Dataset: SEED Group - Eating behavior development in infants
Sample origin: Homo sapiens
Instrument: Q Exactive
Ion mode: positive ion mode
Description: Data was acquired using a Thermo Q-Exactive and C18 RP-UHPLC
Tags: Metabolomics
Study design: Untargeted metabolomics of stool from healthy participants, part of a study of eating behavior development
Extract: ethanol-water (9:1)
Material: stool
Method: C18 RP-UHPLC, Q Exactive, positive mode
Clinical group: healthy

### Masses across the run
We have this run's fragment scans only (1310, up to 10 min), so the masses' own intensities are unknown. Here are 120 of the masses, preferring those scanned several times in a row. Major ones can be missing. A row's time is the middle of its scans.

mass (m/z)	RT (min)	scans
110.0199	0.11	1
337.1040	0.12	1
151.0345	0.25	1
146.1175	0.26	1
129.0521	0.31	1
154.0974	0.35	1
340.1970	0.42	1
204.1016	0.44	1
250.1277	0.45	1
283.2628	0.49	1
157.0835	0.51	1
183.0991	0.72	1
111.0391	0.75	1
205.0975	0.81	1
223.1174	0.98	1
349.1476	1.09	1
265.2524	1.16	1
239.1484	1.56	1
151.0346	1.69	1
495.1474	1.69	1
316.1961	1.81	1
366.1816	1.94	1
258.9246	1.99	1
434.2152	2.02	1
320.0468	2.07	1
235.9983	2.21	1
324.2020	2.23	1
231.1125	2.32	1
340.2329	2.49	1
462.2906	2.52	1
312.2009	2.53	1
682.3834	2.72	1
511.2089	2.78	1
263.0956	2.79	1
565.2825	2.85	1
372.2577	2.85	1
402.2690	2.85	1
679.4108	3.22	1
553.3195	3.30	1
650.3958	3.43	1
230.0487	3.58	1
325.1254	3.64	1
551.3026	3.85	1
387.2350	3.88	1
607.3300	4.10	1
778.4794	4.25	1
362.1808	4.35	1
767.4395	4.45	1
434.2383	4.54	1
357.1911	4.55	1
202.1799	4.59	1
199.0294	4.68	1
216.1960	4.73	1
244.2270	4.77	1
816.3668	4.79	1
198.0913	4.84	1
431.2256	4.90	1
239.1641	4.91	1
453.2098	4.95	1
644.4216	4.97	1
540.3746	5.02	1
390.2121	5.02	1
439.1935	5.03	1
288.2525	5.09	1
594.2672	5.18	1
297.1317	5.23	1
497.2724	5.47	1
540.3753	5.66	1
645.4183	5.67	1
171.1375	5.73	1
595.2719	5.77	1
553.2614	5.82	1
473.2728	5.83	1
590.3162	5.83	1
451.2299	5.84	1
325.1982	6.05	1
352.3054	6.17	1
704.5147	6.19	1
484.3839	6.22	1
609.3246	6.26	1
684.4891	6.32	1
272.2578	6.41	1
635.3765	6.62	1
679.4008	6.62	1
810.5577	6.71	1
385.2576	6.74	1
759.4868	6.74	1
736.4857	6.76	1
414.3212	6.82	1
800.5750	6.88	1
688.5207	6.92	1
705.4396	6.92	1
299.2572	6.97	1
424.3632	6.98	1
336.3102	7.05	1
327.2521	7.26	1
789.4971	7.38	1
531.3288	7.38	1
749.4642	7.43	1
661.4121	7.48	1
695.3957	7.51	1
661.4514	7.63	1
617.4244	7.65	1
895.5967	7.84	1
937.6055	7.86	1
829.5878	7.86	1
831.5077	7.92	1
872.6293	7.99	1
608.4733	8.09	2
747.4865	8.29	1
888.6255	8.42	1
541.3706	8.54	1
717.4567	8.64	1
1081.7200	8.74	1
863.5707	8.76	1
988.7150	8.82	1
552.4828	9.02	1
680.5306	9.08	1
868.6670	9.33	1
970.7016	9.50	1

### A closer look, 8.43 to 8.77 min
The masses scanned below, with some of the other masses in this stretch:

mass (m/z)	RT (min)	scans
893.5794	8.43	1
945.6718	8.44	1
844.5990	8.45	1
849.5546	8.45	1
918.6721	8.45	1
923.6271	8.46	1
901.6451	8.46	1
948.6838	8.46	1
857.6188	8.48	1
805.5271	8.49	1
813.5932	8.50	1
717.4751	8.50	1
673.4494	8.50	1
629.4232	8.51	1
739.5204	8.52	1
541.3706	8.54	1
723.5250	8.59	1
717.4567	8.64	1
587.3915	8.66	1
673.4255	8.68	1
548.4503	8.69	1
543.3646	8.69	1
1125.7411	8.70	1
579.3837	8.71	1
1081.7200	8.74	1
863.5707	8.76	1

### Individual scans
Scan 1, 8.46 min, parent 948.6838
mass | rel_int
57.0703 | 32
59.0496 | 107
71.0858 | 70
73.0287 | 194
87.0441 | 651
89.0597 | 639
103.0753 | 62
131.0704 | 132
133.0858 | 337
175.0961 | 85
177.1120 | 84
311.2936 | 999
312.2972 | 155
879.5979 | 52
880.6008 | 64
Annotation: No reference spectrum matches. No confident formula. By mass alone: 89.0597 C4H9O2+, 87.0441 C4H7O2+, 73.0287 C3H5O2+, 71.0858 C5H11+, 59.0496 C3H7O+.

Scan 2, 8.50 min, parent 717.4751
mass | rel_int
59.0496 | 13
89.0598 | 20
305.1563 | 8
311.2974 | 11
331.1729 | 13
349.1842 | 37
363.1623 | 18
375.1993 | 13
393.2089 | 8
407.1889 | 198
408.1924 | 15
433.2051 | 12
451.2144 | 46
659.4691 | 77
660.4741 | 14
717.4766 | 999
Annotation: Likely formula C36H70O12 ([M+Na]+, ion C36H70NaO12+).
Ranked candidates for C36H70O12 [M+Na]+:
0.43 CCCCCCCCCCCCCCCCCC(=O)OCCOCCOCCOCCOCCOCCOCCOCCOCC(=O)O
0.57 something else
Peak assignments:
59.0496 C3H7O+
89.0598 C4H9O2+
331.1729 C14H28NaO7+
363.1623 C14H28NaO9+
393.2089 C16H34NaO9+
433.2051 C18H34NaO10+
451.2144 C18H36NaO11+
717.4766 C36H70NaO12+ (precursor)

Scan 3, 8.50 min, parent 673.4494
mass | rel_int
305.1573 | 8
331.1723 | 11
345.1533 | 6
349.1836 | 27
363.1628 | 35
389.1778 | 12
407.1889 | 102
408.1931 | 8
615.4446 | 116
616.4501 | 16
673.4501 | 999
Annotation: [M+Na]+ of C34H66O11; a weak lead is CCCCCCCCCCCCCCCCCC(=O)OCCOCCOCCOCCOCCOCCOCCOCC(=O)O or something close to it. Class: Carboxylic acids and derivatives.
Peak assignments:
305.1573 C12H26NaO7+
331.1723 C14H28NaO7+
389.1778 C16H30NaO9+
673.4501 C34H66NaO11+ (precursor)

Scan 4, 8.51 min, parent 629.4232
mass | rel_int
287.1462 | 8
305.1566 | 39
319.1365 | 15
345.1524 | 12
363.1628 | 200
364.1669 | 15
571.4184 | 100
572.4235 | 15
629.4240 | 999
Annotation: [M+Na]+ of C32H62O10; a weak lead is CCCCCCCCCCCCCCCCCC(=O)OCCOCCOCCOCCOCCOCCOCC(=O)O or something close to it. Class: Carboxylic acids and derivatives.
Peak assignments:
305.1566 C12H26NaO7+
319.1365 C12H24NaO8+
629.4240 C32H62NaO10+ (precursor)

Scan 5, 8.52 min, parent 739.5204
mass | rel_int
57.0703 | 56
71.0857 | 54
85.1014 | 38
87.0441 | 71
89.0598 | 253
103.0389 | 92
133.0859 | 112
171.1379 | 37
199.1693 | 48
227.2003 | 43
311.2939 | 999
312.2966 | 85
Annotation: Likely CCCCCCCCCCCCCCCCCC(=O)OCCOCCOCCOCCOCCOCCOCCOCCOCCOCC(=O)O or a close isomer (C38H74O13, [M+H]+).
Peak assignments:
57.0703 C4H9+
71.0857 C5H11+
87.0441 C4H7O2+
89.0598 C4H9O2+
103.0389 C4H7O3+
199.1693 C12H23O2+
227.2003 C14H27O2+
311.2939 C20H39O2+

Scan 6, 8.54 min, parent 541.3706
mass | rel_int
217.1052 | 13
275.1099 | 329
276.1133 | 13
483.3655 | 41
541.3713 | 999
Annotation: Likely CCCCCCCCCCCCCCCCCC(=O)OCCOCCOCCOCCOCC(=O)O or a close isomer (C28H54O8, [M+Na]+). Class: Carboxylic acids and derivatives.
Peak assignments:
275.1099 C10H20NaO7+
541.3713 C28H54NaO8+ (precursor)

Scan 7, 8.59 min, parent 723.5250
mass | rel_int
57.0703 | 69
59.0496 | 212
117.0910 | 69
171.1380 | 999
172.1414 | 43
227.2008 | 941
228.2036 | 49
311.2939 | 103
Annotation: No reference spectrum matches. Ranked ion formulas (unconfirmed): C38H75O12+, score 0.48. By mass alone: 59.0496 C3H7O+, 57.0703 C4H9+.

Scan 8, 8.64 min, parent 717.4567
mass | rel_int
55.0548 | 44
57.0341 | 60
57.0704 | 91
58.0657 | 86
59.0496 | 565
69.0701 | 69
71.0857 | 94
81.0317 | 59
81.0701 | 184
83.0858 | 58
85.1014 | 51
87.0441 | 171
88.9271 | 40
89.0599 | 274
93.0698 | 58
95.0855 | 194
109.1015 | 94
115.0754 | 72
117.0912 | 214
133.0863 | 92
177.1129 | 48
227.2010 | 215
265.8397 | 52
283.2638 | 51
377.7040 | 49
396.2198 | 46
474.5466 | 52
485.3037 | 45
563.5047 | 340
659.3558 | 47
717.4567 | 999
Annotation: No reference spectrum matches. No confident formula. By mass alone: 117.0912 C6H13O2+, 109.1015 C8H13+, 95.0855 C7H11+, 93.0698 C7H9+, 89.0599 C4H9O2+, 87.0441 C4H7O2+, 85.1014 C6H13+, 83.0858 C6H11+, 81.0701 C6H9+, 71.0857 C5H11+, 69.0701 C5H9+, 59.0496 C3H7O+, 58.0657 C3H8N+, 57.0704 C4H9+, 57.0341 C3H5O+, 55.0548 C4H7+.

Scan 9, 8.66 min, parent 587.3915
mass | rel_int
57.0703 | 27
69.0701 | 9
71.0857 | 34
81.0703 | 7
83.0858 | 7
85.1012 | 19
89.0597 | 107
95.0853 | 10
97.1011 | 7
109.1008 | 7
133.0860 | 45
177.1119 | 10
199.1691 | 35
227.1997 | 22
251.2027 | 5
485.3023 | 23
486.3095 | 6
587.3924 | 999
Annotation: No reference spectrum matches. Ranked ion formulas (unconfirmed): C28H60O10P+, score 0.43; C33H56NaO7+, score 0.20; C35H55O7+, score 0.15. By mass alone: 109.1008 C8H13+, 97.1011 C7H13+, 95.0853 C7H11+, 89.0597 C4H9O2+, 85.1012 C6H13+, 83.0858 C6H11+, 81.0703 C6H9+, 71.0857 C5H11+, 69.0701 C5H9+, 57.0703 C4H9+.

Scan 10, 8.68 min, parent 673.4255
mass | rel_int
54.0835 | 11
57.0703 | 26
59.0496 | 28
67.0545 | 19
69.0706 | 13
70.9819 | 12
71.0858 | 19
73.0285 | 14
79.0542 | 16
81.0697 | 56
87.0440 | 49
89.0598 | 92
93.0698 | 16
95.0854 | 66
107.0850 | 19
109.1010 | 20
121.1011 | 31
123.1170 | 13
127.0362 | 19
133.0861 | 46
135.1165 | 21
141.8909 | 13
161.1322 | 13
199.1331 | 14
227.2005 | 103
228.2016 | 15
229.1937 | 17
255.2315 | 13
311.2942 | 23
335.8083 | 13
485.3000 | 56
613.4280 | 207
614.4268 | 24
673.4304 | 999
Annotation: Best ion formula, uncertain: C34H66KO10+. Another ion of the same compound would help confirm this.
Peak assignments:
57.0703 C4H9+
59.0496 C3H7O+
67.0545 C5H7+
69.0706 C5H9+
71.0858 C5H11+
73.0285 C3H5O2+
79.0542 C6H7+
81.0697 C6H9+
87.0440 C4H7O2+
93.0698 C7H9+
95.0854 C7H11+
107.0850 C8H11+
109.1010 C8H13+
121.1011 C9H13+
123.1170 C9H15+
135.1165 C10H15+
161.1322 C12H17+
199.1331 C11H19O3+
227.2005 C14H27O2+
229.1937 C17H25+
255.2315 C16H31O2+
311.2942 C20H39O2+
673.4304 C34H66KO10+ (precursor)

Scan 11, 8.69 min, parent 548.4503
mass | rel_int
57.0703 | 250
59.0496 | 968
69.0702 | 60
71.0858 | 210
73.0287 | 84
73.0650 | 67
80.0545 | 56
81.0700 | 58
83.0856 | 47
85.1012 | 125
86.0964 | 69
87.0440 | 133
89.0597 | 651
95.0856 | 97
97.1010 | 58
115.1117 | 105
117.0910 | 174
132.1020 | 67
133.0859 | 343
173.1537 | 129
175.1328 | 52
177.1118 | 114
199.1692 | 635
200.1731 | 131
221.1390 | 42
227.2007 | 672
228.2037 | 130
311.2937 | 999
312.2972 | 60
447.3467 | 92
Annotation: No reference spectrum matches. Ranked ion formulas (unconfirmed): C30H62NO7+, score 0.68. Under C30H62NO7+: assigned ions: 311.2937 C20H39O2+, 227.2007 C14H27O2+, 199.1692 C12H23O2+, 175.1328 C9H19O3+, 173.1537 C10H21O2+, 117.0910 C6H13O2+, 115.1117 C7H15O+, 97.1010 C7H13+, 95.0856 C7H11+, 87.0440 C4H7O2+, 85.1012 C6H13+, 83.0856 C6H11+, 81.0700 C6H9+, 73.0650 C4H9O+, 73.0287 C3H5O2+, 71.0858 C5H11+, 69.0702 C5H9+, 59.0496 C3H7O+, 57.0703 C4H9+.

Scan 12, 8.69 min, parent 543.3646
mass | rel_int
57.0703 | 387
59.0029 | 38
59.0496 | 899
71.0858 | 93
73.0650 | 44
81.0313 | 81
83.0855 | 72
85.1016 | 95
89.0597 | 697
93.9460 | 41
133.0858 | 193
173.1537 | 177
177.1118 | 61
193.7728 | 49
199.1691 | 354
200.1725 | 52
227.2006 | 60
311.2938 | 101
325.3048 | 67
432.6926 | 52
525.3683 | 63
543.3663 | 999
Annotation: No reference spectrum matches. Ranked ion formulas (unconfirmed): C28H51N2O8+, score 0.30. By mass alone: 89.0597 C4H9O2+, 85.1016 C6H13+, 83.0855 C6H11+, 71.0858 C5H11+, 59.0496 C3H7O+, 57.0703 C4H9+.

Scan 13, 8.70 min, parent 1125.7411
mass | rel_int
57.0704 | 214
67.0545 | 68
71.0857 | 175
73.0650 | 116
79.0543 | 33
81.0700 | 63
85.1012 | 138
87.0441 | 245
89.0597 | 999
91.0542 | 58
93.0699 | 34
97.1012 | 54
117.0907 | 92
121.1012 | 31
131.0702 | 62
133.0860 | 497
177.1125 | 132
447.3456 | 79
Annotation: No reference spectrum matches. No confident formula. By mass alone: 97.1012 C7H13+, 91.0542 C7H7+, 89.0597 C4H9O2+, 87.0441 C4H7O2+, 85.1012 C6H13+, 81.0700 C6H9+, 73.0650 C4H9O+, 71.0857 C5H11+, 67.0545 C5H7+, 57.0704 C4H9+.

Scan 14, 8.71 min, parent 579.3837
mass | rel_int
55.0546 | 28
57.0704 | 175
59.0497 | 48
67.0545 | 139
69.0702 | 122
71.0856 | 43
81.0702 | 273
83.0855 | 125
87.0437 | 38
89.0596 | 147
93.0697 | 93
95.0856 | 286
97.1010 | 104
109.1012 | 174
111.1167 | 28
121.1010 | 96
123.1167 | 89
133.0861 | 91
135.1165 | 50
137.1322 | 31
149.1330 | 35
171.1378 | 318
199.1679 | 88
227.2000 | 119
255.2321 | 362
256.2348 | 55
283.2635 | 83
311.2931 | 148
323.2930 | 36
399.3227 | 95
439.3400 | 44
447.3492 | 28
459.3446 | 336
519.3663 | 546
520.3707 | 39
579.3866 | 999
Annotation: Best ion formula, uncertain: C31H56NaO8+.
Peak assignments:
55.0546 C4H7+
57.0704 C4H9+
59.0497 C3H7O+
67.0545 C5H7+
69.0702 C5H9+
71.0856 C5H11+
81.0702 C6H9+
83.0855 C6H11+
87.0437 C4H7O2+
93.0697 C7H9+
95.0856 C7H11+
97.1010 C7H13+
109.1012 C8H13+
111.1167 C8H15+
121.1010 C9H13+
123.1167 C9H15+
135.1165 C10H15+
137.1322 C10H17+
149.1330 C11H17+
171.1378 C10H19O2+
227.2000 C14H27O2+
255.2321 C16H31O2+
283.2635 C18H35O2+
311.2931 C20H39O2+
399.3227 C25H44NaO2+ (C6H12O6 lost)
447.3492 C28H47O4+
519.3663 C29H52NaO6+ (C2H4O2 lost)
579.3866 C31H56NaO8+ (precursor)

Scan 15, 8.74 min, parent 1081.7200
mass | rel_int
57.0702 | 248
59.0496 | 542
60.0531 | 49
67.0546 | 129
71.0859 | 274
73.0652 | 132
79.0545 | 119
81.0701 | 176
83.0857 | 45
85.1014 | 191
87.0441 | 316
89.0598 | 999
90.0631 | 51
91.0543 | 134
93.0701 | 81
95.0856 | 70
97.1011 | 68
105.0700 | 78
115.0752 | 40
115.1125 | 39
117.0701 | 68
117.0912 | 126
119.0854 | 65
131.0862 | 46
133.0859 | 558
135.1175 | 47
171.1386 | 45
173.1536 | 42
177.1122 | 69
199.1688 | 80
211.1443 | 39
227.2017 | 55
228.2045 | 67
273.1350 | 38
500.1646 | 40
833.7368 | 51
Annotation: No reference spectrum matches. No confident formula. By mass alone: 119.0854 C9H11+, 117.0912 C6H13O2+, 117.0701 C9H9+, 105.0700 C8H9+, 97.1011 C7H13+, 95.0856 C7H11+, 93.0701 C7H9+, 91.0543 C7H7+, 89.0598 C4H9O2+, 87.0441 C4H7O2+, 85.1014 C6H13+, 81.0701 C6H9+, 79.0545 C6H7+, 73.0652 C4H9O+, 71.0859 C5H11+, 67.0546 C5H7+, 59.0496 C3H7O+, 57.0702 C4H9+.

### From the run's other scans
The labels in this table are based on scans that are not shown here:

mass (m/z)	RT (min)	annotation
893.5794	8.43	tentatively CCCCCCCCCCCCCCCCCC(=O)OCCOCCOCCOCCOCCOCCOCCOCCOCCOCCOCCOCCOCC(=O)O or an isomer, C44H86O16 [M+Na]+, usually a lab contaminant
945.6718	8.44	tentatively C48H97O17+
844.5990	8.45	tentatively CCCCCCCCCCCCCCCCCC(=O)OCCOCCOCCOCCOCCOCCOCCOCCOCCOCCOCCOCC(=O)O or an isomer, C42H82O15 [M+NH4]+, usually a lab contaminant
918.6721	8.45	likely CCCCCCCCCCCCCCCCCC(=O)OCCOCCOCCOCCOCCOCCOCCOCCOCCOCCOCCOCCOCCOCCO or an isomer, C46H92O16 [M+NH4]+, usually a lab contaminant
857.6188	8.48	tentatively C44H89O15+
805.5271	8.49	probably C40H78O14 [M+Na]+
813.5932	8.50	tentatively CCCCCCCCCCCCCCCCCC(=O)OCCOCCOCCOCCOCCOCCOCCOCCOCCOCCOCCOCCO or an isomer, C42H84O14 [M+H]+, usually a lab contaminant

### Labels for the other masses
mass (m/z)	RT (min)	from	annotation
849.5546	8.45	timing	probably [M+Na]+ of the molecule that gives 844.5990 (C42H82O15), usually a lab contaminant
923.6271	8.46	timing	probably [M+Na]+ of the molecule that gives 918.6721 (C46H92O16), usually a lab contaminant
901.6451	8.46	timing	probably [M+H]+ of the molecule that gives 918.6721 (C46H92O16), usually a lab contaminant
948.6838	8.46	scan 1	no label
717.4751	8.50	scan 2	probably C36H70O12 [M+Na]+
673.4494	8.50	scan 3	tentatively CCCCCCCCCCCCCCCCCC(=O)OCCOCCOCCOCCOCCOCCOCCOCC(=O)O or an isomer, C34H66O11 [M+Na]+, usually a lab contaminant
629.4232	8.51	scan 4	tentatively CCCCCCCCCCCCCCCCCC(=O)OCCOCCOCCOCCOCCOCCOCC(=O)O or an isomer, C32H62O10 [M+Na]+, usually a lab contaminant
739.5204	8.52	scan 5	likely CCCCCCCCCCCCCCCCCC(=O)OCCOCCOCCOCCOCCOCCOCCOCCOCCOCC(=O)O or an isomer, C38H74O13 [M+H]+, usually a lab contaminant
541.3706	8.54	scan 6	likely CCCCCCCCCCCCCCCCCC(=O)OCCOCCOCCOCCOCC(=O)O or an isomer, C28H54O8 [M+Na]+, usually a lab contaminant
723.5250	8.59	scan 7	no label
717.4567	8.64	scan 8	no label
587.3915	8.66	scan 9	no label
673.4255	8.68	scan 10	tentatively C34H66KO10+
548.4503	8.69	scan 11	no label
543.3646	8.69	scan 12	no label
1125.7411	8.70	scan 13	no label
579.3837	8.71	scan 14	tentatively C31H56NaO8+
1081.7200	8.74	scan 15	no label
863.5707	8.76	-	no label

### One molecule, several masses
- At 8.45 min, 2 masses probably come from one molecule, tentatively CCCCCCCCCCCCCCCCCC(=O)OCCOCCOCCOCCOCCOCCOCCOCCOCCOCCOCCOCC(=O)O or an isomer (C42H82O15), usually a lab contaminant: 844.5990 [M+NH4]+ and 849.5546 [M+Na]+.
- At 8.45 min, 3 masses probably come from one molecule, likely CCCCCCCCCCCCCCCCCC(=O)OCCOCCOCCOCCOCCOCCOCCOCCOCCOCCOCCOCCOCCOCCO or an isomer (C46H92O16), usually a lab contaminant: 918.6721 [M+NH4]+, 901.6451 [M+H]+ and 923.6271 [M+Na]+.